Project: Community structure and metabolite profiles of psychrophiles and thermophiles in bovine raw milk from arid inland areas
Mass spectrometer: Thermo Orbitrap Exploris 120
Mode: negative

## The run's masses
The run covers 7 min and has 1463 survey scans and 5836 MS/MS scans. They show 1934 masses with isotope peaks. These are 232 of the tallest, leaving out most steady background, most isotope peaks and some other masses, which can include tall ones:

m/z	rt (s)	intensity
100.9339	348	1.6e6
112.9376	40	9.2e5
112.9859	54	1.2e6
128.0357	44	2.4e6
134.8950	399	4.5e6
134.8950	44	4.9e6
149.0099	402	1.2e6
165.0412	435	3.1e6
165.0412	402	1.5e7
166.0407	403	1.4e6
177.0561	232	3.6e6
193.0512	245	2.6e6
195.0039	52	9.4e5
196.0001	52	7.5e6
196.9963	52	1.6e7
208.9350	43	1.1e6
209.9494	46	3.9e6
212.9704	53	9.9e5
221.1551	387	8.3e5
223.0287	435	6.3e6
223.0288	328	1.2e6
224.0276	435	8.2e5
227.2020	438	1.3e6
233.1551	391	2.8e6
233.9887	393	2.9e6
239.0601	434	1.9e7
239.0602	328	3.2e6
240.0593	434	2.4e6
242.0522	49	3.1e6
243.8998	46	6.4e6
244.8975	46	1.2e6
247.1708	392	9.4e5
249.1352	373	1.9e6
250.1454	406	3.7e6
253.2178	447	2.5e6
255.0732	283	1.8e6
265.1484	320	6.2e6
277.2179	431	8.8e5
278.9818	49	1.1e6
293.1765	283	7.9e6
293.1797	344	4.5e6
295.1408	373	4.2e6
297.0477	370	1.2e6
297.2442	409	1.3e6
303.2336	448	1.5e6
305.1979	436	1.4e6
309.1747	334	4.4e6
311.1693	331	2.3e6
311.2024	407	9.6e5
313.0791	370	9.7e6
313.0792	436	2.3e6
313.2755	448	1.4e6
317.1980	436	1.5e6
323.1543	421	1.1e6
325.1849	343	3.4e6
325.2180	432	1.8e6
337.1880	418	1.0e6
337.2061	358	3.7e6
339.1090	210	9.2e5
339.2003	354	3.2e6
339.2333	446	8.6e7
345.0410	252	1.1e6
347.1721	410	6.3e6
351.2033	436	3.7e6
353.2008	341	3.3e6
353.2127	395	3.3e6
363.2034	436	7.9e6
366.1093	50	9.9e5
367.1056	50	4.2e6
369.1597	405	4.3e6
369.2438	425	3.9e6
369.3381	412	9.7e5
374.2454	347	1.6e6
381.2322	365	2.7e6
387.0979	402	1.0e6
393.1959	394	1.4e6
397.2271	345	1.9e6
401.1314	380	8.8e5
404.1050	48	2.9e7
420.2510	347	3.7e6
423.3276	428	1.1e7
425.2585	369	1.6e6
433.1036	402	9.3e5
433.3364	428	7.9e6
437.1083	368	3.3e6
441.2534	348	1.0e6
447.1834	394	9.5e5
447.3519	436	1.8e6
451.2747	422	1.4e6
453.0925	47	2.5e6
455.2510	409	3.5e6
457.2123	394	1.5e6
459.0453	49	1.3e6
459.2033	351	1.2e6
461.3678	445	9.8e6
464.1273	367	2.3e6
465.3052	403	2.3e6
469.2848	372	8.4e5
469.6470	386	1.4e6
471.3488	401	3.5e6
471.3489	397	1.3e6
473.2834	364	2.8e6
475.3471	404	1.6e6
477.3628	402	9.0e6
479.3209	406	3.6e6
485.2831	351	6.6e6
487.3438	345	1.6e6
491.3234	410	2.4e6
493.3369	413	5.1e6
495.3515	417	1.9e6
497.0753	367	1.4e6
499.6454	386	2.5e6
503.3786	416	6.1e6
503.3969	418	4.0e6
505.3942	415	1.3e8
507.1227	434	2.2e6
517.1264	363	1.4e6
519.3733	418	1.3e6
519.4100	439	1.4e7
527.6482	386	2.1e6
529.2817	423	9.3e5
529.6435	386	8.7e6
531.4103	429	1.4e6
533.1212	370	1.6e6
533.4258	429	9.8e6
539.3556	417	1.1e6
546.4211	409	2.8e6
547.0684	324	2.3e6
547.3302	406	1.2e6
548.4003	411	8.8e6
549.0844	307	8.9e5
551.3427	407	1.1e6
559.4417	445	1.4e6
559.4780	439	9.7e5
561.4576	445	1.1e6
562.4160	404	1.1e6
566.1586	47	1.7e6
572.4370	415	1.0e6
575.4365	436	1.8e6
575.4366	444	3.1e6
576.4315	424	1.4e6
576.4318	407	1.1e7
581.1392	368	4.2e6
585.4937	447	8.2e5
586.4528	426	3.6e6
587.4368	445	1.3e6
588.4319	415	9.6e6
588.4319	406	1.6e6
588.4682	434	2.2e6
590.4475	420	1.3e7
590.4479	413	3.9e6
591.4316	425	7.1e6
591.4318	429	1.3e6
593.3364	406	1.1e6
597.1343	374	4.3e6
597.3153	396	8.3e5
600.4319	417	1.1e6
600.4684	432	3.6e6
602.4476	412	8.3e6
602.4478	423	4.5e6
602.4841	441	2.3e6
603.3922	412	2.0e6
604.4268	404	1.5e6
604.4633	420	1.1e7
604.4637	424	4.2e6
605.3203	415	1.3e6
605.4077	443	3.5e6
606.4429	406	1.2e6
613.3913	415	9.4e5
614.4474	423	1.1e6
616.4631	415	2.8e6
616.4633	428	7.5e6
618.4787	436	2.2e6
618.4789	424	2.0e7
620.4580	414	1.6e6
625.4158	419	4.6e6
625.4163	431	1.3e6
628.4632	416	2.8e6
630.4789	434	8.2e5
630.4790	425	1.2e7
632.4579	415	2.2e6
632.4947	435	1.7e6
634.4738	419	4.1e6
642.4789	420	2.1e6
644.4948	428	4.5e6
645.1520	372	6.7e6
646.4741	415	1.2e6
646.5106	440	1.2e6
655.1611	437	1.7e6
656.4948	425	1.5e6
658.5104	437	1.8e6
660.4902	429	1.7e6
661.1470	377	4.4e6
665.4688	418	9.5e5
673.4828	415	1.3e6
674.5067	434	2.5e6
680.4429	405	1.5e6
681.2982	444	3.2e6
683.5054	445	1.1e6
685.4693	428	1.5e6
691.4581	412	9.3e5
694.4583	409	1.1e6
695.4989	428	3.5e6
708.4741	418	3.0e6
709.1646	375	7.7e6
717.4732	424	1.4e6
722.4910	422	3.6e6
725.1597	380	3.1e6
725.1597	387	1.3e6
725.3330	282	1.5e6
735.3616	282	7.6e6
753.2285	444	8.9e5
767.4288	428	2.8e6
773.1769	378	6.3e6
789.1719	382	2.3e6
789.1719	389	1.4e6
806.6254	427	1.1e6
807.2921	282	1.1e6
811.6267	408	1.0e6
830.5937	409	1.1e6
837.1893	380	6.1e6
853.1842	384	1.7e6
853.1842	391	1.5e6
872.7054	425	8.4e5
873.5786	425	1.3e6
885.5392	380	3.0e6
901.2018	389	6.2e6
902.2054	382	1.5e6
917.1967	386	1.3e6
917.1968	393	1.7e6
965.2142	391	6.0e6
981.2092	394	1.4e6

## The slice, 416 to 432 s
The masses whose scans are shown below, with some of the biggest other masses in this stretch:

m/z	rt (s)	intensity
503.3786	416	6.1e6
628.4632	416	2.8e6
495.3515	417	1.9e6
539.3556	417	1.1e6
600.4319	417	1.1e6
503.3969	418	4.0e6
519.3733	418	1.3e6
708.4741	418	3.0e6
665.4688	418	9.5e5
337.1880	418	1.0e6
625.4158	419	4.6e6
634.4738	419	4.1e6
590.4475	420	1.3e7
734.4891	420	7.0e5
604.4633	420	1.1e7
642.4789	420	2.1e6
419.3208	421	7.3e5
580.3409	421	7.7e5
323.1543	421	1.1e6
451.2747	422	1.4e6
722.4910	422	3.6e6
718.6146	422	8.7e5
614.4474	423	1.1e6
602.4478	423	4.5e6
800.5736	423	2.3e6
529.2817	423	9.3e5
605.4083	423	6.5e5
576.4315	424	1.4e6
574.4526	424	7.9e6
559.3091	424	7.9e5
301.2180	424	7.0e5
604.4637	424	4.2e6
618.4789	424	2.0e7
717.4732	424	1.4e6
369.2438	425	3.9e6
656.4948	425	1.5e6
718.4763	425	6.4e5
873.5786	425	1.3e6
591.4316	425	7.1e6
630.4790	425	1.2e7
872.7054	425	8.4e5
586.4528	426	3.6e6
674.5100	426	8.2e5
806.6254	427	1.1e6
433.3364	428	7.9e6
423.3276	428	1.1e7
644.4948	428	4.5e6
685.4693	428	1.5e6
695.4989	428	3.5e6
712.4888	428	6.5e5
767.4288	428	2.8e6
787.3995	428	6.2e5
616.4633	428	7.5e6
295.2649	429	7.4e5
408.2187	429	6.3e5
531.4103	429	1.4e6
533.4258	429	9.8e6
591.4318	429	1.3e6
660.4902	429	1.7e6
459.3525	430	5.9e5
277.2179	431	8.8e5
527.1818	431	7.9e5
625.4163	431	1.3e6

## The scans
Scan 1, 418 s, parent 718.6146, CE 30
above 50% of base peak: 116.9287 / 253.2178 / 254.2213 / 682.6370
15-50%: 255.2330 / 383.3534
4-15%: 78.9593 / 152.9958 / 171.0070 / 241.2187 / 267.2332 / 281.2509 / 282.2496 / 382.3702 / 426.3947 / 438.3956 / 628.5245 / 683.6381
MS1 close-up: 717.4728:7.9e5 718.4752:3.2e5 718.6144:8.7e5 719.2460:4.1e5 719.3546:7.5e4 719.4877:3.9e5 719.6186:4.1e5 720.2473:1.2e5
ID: Likely formula C42H85NO5 ([M+Cl]-, ion C42H85ClNO5-). A better scan would help confirm this.
Peak formulas, by exact mass: m/z 78.9593 CClO2-; m/z 152.9958 C4H6ClO4-; m/z 171.0070 C4H8ClO5-; m/z 241.2187 C15H29O2-; m/z 253.2178 C16H29O2-; m/z 255.2330 C16H31O2-; m/z 267.2332 C17H31O2-; m/z 382.3702 C24H48NO2-; m/z 383.3534 C24H47O3-; m/z 426.3947 C26H52NO3-; m/z 682.6370 C42H84NO5- loss of HCl

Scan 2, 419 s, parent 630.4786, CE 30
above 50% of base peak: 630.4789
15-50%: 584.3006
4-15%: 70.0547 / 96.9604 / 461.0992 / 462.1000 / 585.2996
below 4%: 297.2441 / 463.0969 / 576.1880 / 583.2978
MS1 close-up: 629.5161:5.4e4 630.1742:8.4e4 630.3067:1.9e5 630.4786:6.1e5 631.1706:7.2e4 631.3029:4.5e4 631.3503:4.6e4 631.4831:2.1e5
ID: Ion formula probably C35H68NO6S-.

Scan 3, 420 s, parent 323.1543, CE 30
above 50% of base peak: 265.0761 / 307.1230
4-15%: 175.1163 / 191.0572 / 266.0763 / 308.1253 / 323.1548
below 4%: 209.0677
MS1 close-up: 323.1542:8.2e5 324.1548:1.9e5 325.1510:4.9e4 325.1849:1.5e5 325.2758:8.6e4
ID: Level 4: C14H27O6S-.
Peak formulas, by exact mass: m/z 175.1163 C9H19OS-; m/z 191.0572 C7H11O6-; m/z 265.0761 C10H17O6S- loss of C4H10; m/z 307.1230 C13H23O6S- loss of CH4; m/z 323.1548 precursor

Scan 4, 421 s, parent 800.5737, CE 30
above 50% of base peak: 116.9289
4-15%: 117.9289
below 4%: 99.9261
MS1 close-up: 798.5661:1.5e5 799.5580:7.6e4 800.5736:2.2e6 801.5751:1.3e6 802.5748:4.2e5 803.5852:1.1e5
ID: Ion formula probably C44H80NO11-. The selected precursor is its M+2 isotope peak.

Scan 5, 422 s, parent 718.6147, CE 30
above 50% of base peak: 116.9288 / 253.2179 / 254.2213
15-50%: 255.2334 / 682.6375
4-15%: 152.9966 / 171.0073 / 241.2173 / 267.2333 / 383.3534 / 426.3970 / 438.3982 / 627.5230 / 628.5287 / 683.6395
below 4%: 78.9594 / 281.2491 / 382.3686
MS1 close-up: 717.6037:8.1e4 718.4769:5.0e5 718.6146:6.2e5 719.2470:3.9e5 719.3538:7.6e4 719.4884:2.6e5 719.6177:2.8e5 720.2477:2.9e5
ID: Likely formula C42H85NO5 ([M+Cl]-, ion C42H85ClNO5-). A better scan would help confirm this. The spectrum may be mixed.
Peak formulas, by exact mass: m/z 152.9966 C4H6ClO4-; m/z 171.0073 C4H8ClO5-; m/z 241.2173 C15H29O2-; m/z 253.2179 C16H29O2-; m/z 255.2334 C16H31O2-; m/z 267.2333 C17H31O2-; m/z 383.3534 C24H47O3-; m/z 426.3970 C26H52NO3-; m/z 682.6375 C42H84NO5- loss of HCl

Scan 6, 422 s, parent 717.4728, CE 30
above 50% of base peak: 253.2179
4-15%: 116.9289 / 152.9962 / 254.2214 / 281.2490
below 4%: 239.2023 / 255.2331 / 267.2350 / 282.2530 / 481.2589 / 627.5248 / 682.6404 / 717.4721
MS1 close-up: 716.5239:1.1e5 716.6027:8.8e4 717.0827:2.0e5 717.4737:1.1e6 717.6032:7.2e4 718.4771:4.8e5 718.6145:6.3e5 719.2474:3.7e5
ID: Fragments are those of a phosphatidylglycerol (or its isomer BMP). Mass fits PG 16:1_16:1, C38H71O10P, as [M-H]-.
Peak formulas, by exact mass: m/z 152.9962 C3H6O5P-; m/z 253.2179 C16H29O2-; m/z 281.2490 C18H33O2-; m/z 717.4721 precursor

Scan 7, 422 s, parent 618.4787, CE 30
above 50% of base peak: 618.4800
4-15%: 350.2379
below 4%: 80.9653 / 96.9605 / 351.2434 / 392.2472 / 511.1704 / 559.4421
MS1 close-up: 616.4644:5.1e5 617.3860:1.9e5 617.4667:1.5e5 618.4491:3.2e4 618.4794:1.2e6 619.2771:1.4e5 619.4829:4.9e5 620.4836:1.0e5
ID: Composition C34H68NO6S-; not identified further. Class: Fatty Acyls.
Peak formulas, by exact mass: m/z 80.9653 HO3S-; m/z 96.9605 HO4S-; m/z 350.2379 C17H36NO4S-; m/z 392.2472 C19H38NO5S-; m/z 559.4421 C32H63O5S- loss of C2H5NO; m/z 618.4800 precursor

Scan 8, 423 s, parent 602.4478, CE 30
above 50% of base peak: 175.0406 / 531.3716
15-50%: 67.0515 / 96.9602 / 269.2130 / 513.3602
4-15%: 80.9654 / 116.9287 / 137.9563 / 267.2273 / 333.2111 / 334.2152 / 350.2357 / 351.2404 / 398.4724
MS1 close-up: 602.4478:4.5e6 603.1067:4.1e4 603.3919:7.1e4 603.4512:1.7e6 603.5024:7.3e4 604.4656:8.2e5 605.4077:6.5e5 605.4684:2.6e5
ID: Likely formula C33H65NO6S ([M-H]-, ion C33H64NO6S-). Class: Fatty Acyls. A better scan would help confirm this.
Chance of each structure for C33H65NO6S [M-H]-: CCCCCCCCC=CCCCCC(O)C(=O)NC(CS(=O)(=O)O)C(O)CCCCCCCCCCCCCC 0.28; something else 0.72
Peak formulas, by exact mass: m/z 80.9654 HO3S-; m/z 96.9602 HO4S-; m/z 175.0406 C10H7O3-; m/z 269.2130 C16H29O3-; m/z 333.2111 C17H33O4S-; m/z 531.3716 C29H55O6S- loss of C4H9N

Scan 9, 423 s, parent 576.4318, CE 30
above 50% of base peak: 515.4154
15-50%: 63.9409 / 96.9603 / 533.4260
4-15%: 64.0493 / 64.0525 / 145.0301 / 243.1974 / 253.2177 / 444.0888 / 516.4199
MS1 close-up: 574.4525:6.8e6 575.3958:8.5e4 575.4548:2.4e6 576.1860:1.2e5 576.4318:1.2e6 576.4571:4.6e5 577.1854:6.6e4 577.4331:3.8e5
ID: Losses from the precursor: HNCO to 533.4260. Ranked ion formulas (unconfirmed): C31H62NO6S- 0.08. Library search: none.

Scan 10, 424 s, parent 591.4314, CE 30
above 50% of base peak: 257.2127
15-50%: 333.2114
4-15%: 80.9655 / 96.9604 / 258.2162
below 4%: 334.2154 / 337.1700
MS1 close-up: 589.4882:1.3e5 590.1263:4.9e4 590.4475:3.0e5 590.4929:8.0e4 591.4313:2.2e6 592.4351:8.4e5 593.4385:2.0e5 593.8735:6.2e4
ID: Ranked ion formulas (unconfirmed): C32H63O7S- 0.29. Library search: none.

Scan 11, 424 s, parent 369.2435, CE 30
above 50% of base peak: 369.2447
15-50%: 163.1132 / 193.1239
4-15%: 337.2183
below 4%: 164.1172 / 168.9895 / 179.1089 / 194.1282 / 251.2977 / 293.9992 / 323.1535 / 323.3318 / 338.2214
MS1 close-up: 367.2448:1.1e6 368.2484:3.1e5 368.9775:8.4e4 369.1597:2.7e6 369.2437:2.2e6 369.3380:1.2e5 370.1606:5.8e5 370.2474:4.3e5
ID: Likely formula C24H34O3 ([M-H]-, ion C24H33O3-). Class: Benzene and substituted derivatives.
Peak formulas, by exact mass: m/z 163.1132 C11H15O-; m/z 193.1239 C12H17O2-; m/z 337.2183 C23H29O2- loss of CH4O; m/z 369.2447 precursor

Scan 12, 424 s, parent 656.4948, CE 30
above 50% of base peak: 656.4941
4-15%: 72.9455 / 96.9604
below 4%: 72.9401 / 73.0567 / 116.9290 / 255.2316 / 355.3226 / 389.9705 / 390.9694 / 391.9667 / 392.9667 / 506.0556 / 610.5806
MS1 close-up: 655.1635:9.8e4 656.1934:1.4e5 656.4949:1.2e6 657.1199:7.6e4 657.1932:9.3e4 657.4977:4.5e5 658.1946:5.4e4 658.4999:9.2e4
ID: Likely formula C37H71NO6S ([M-H]-, ion C37H70NO6S-).

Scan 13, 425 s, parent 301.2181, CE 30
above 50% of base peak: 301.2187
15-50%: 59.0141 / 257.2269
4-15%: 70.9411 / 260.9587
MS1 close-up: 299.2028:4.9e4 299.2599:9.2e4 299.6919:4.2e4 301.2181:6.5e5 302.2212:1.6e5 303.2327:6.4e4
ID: Likely formula C20H30O2 ([M-H]-, ion C20H29O2-).
Peak formulas, by exact mass: m/z 59.0141 C2H3O2-; m/z 257.2269 C19H29- loss of CO2; m/z 301.2187 precursor

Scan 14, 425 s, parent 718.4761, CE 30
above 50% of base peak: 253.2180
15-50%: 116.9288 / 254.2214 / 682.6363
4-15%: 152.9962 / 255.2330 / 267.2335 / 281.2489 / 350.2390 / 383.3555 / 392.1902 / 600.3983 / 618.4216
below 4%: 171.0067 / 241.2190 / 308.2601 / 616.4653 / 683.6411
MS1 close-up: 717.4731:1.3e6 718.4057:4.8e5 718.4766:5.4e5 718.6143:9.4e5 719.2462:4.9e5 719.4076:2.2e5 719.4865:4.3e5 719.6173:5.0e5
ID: Composition C38H70O10P-; not identified further. Class: Glycerophospholipids. The selected precursor is its M+1 isotope peak. The spectrum may be mixed.

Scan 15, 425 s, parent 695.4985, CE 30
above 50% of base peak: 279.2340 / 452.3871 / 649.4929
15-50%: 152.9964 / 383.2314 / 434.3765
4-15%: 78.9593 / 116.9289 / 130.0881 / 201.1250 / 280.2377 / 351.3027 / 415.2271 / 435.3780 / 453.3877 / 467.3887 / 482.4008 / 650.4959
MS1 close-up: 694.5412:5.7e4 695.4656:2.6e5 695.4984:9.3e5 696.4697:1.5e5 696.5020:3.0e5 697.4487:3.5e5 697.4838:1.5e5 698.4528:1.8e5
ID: Losses from the precursor: CH2O2 to 649.4929. No confident formula. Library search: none.

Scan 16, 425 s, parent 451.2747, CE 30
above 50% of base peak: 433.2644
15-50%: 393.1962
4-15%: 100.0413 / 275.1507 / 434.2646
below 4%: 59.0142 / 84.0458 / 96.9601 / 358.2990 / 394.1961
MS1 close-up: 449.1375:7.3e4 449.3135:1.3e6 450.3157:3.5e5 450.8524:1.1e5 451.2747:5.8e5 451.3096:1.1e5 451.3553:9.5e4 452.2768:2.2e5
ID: Losses from the precursor: H2O to 433.2644. No confident formula. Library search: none.

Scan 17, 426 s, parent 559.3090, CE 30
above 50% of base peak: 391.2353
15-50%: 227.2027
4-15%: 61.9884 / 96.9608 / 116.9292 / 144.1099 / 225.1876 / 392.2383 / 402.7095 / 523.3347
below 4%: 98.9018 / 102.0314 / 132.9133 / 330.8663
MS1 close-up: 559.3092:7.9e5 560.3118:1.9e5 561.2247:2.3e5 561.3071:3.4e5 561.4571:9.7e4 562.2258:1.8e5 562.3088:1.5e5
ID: Ranked ion formulas (unconfirmed): C26H52ClO8S- 0.09. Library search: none.

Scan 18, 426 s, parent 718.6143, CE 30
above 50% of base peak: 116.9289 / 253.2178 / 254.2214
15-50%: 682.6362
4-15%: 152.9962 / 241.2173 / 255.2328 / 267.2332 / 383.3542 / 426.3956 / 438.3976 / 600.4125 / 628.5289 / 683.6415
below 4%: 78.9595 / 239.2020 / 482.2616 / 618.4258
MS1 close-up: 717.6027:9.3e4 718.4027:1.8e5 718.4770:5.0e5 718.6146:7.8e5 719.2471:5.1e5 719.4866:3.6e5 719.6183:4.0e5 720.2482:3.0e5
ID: Likely the lipid Cer 42:0;O4 (C42H85NO5, [M+Cl]-). Another ion of the same compound would help confirm this. The spectrum may be mixed.
Peak formulas, by exact mass: m/z 152.9962 C4H6ClO4-; m/z 241.2173 C15H29O2-; m/z 253.2178 C16H29O2-; m/z 255.2328 C16H31O2-; m/z 267.2332 C17H31O2-; m/z 383.3542 C24H47O3-; m/z 426.3956 C26H52NO3-; m/z 682.6362 C42H84NO5- loss of HCl

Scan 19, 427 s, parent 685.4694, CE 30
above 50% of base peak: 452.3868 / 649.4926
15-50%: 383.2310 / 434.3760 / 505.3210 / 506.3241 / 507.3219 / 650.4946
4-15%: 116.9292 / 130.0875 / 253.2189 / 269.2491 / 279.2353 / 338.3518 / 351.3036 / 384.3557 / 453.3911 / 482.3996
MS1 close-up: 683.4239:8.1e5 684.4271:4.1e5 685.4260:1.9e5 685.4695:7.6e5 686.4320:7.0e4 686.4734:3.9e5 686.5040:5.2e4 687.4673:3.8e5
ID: Losses from the precursor: HCl to 649.4926. No confident formula. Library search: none.

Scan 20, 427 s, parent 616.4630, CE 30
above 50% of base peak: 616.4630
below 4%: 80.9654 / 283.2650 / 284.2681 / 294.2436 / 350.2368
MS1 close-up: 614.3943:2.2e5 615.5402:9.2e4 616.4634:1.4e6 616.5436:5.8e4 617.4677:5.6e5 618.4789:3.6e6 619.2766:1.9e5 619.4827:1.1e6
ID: Likely formula C34H67NO6S ([M-H]-, ion C34H66NO6S-). Class: Fatty Acyls. A better scan would help confirm this.
Chance of each structure for C34H67NO6S [M-H]-: Flavocristamide A, CC(C)CCCCCCCCCC=CC(O)C(CS(=O)(=O)O)NC(=O)CC(O)CCCCCCCCCCCC(C)C 0.35; CCCCCCCCCCCCC=CC(O)C(CS(=O)(=O)O)NC(=O)C(O)CCCCCCCCCCCCCCC 0.05; something else 0.60
Peak formulas, by exact mass: m/z 80.9654 HO3S-; m/z 283.2650 C18H35O2-; m/z 294.2436 C18H32NO2-; m/z 350.2368 C17H36NO4S-; m/z 616.4630 precursor

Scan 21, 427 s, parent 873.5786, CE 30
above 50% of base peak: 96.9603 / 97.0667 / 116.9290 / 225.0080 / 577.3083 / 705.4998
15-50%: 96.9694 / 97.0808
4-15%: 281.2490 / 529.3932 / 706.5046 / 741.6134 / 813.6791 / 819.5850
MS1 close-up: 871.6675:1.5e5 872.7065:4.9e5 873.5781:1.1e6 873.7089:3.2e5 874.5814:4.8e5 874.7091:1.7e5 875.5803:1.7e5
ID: [M-H]- of SQDG 38:2, C47H86O12S (rule-based lipid annotation).
Peak formulas, by exact mass: m/z 96.9603 HO4S-; m/z 97.0667 C6H9O-; m/z 225.0080 C6H9O7S-; m/z 281.2490 C18H33O2-; m/z 577.3083 C28H49O10S-

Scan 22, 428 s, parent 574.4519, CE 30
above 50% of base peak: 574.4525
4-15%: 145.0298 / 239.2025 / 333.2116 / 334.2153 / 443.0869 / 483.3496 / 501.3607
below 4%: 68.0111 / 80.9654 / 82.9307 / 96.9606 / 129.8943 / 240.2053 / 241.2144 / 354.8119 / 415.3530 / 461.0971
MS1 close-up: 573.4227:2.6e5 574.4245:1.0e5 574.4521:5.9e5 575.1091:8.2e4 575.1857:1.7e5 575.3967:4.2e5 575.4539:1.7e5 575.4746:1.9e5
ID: Ion formula probably C32H64NO5S-.

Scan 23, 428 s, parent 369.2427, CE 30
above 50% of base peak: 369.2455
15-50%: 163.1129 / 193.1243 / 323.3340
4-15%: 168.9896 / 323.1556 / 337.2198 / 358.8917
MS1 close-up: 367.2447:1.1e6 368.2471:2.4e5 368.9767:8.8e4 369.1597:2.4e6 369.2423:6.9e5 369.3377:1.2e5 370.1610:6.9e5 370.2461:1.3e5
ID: Likely formula C24H34O3 ([M-H]-, ion C24H33O3-). A better scan would help confirm this. The spectrum may be mixed.
Peak formulas, by exact mass: m/z 163.1129 C11H15O-; m/z 193.1243 C12H17O2-; m/z 337.2198 C23H29O2- loss of CH4O; m/z 369.2455 precursor

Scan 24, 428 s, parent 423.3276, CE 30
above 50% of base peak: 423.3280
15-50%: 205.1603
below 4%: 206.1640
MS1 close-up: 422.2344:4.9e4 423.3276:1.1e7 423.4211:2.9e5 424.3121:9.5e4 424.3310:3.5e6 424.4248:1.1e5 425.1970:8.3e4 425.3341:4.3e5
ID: Likely formula C29H44O2 ([M-H]-, ion C29H43O2-). Class: Benzene and substituted derivatives.
Chance of each structure for C29H44O2 [M-H]-: CC(C)(C)c1cc(Cc2cc(C(C)(C)C)cc(C(C)(C)C)c2O)c(O)c(C(C)(C)C)c1 0.21; Antioxidant 702, CC(C)(C)c1cc(Cc2cc(C(C)(C)C)c(O)c(C(C)(C)C)c2)cc(C(C)(C)C)c1O 0.08; CC(C)(C)CC(C)(C)c1ccc(O)c(Cc2cc(C(C)(C)CC(C)(C)C)ccc2O)c1 0.08; CC(C)(C)c1cc(O)c(Cc2c(O)cc(C(C)(C)C)cc2C(C)(C)C)c(C(C)(C)C)c1 0.04; something else 0.59
Peak formulas, by exact mass: m/z 205.1603 C14H21O-; m/z 423.3280 precursor

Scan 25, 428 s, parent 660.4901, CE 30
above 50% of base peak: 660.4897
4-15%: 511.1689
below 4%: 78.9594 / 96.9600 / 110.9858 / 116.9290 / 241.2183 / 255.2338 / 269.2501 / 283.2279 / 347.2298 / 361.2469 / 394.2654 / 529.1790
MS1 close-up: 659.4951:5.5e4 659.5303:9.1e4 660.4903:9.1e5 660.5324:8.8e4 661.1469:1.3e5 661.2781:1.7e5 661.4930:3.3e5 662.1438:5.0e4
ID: Ion formula probably C36H70NO7S-. Another ion of the same compound would help confirm this.

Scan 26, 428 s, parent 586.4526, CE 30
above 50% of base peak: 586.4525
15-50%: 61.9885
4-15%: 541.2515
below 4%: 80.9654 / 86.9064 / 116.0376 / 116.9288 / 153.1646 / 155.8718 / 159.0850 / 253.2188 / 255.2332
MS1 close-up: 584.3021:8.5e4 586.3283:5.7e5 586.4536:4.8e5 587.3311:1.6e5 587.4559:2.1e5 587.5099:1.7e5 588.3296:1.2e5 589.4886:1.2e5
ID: Ion formula probably C33H64NO5S-. Class: Fatty Acyls. The spectrum may be mixed.
Peak formulas, by exact mass: m/z 80.9654 HO3S-; m/z 159.0850 C8H15OS-; m/z 255.2332 C16H31O2-; m/z 586.4525 precursor

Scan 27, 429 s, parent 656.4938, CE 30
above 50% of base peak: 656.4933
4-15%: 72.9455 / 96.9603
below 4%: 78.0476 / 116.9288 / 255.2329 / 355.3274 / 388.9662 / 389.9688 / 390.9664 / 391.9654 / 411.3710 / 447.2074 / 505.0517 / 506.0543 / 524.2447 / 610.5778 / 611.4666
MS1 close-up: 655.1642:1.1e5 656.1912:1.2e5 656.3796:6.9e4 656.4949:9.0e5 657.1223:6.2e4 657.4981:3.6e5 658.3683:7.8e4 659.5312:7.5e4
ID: Likely formula C37H71NO6S ([M-H]-, ion C37H70NO6S-).

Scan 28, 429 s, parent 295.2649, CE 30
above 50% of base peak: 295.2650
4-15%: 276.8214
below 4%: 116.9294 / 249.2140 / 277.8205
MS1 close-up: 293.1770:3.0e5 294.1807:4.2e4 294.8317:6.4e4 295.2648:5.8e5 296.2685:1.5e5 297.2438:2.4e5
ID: Ion formula probably C19H35O2-.

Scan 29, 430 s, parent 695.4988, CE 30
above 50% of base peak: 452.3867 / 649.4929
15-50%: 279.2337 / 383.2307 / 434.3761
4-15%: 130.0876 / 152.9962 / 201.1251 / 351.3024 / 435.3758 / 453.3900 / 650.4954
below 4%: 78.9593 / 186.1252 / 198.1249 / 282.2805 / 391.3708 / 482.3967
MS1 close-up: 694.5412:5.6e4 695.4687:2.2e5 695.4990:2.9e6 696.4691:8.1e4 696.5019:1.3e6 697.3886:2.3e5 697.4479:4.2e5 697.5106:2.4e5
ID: Losses from the precursor: CH2O2 to 649.4929. No confident formula. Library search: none.

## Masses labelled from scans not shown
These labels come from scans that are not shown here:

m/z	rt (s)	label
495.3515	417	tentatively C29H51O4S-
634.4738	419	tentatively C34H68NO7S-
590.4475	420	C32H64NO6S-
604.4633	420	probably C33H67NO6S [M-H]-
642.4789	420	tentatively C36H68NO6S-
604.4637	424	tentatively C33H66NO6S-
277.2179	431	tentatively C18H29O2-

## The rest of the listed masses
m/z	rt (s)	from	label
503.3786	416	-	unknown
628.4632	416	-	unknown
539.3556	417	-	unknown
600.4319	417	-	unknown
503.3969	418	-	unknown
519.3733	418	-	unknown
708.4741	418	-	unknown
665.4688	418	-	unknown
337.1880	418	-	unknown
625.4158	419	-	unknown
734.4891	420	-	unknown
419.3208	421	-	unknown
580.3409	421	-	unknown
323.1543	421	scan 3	C14H27O6S-
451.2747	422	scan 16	unknown
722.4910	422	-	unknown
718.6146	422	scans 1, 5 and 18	likely Cer 42:0;O4, C42H85NO5 [M+Cl]- (the spectrum may be mixed)
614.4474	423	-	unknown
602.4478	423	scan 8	probably C33H65NO6S [M-H]-
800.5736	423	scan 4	perhaps an isotope peak of C44H80NO11-
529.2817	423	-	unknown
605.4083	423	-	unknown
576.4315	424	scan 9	unknown
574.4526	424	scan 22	tentatively C32H64NO5S-
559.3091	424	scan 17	unknown
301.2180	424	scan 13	probably C20H30O2 [M-H]-
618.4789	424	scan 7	C34H68NO6S-
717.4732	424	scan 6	PG 16:1_16:1 or its isomer BMP, C38H71O10P [M-H]-
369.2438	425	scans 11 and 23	probably C24H34O3 [M-H]-
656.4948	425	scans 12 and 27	probably C37H71NO6S [M-H]-
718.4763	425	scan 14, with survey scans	probably an isotope peak of 717.4732
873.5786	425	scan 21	SQDG 38:2, C47H86O12S [M-H]-
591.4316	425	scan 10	unknown
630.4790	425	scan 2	tentatively C35H68NO6S-
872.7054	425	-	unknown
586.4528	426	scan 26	tentatively C33H64NO5S- (the spectrum may be mixed)
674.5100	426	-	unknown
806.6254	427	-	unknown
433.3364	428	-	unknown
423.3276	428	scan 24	probably C29H44O2 [M-H]-
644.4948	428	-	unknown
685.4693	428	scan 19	unknown
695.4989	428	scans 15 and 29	unknown
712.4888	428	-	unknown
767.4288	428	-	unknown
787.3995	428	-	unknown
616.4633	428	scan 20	probably C34H67NO6S [M-H]-
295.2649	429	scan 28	tentatively C19H35O2-
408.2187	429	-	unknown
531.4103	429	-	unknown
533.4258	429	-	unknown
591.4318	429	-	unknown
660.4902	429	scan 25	tentatively C36H70NO7S-
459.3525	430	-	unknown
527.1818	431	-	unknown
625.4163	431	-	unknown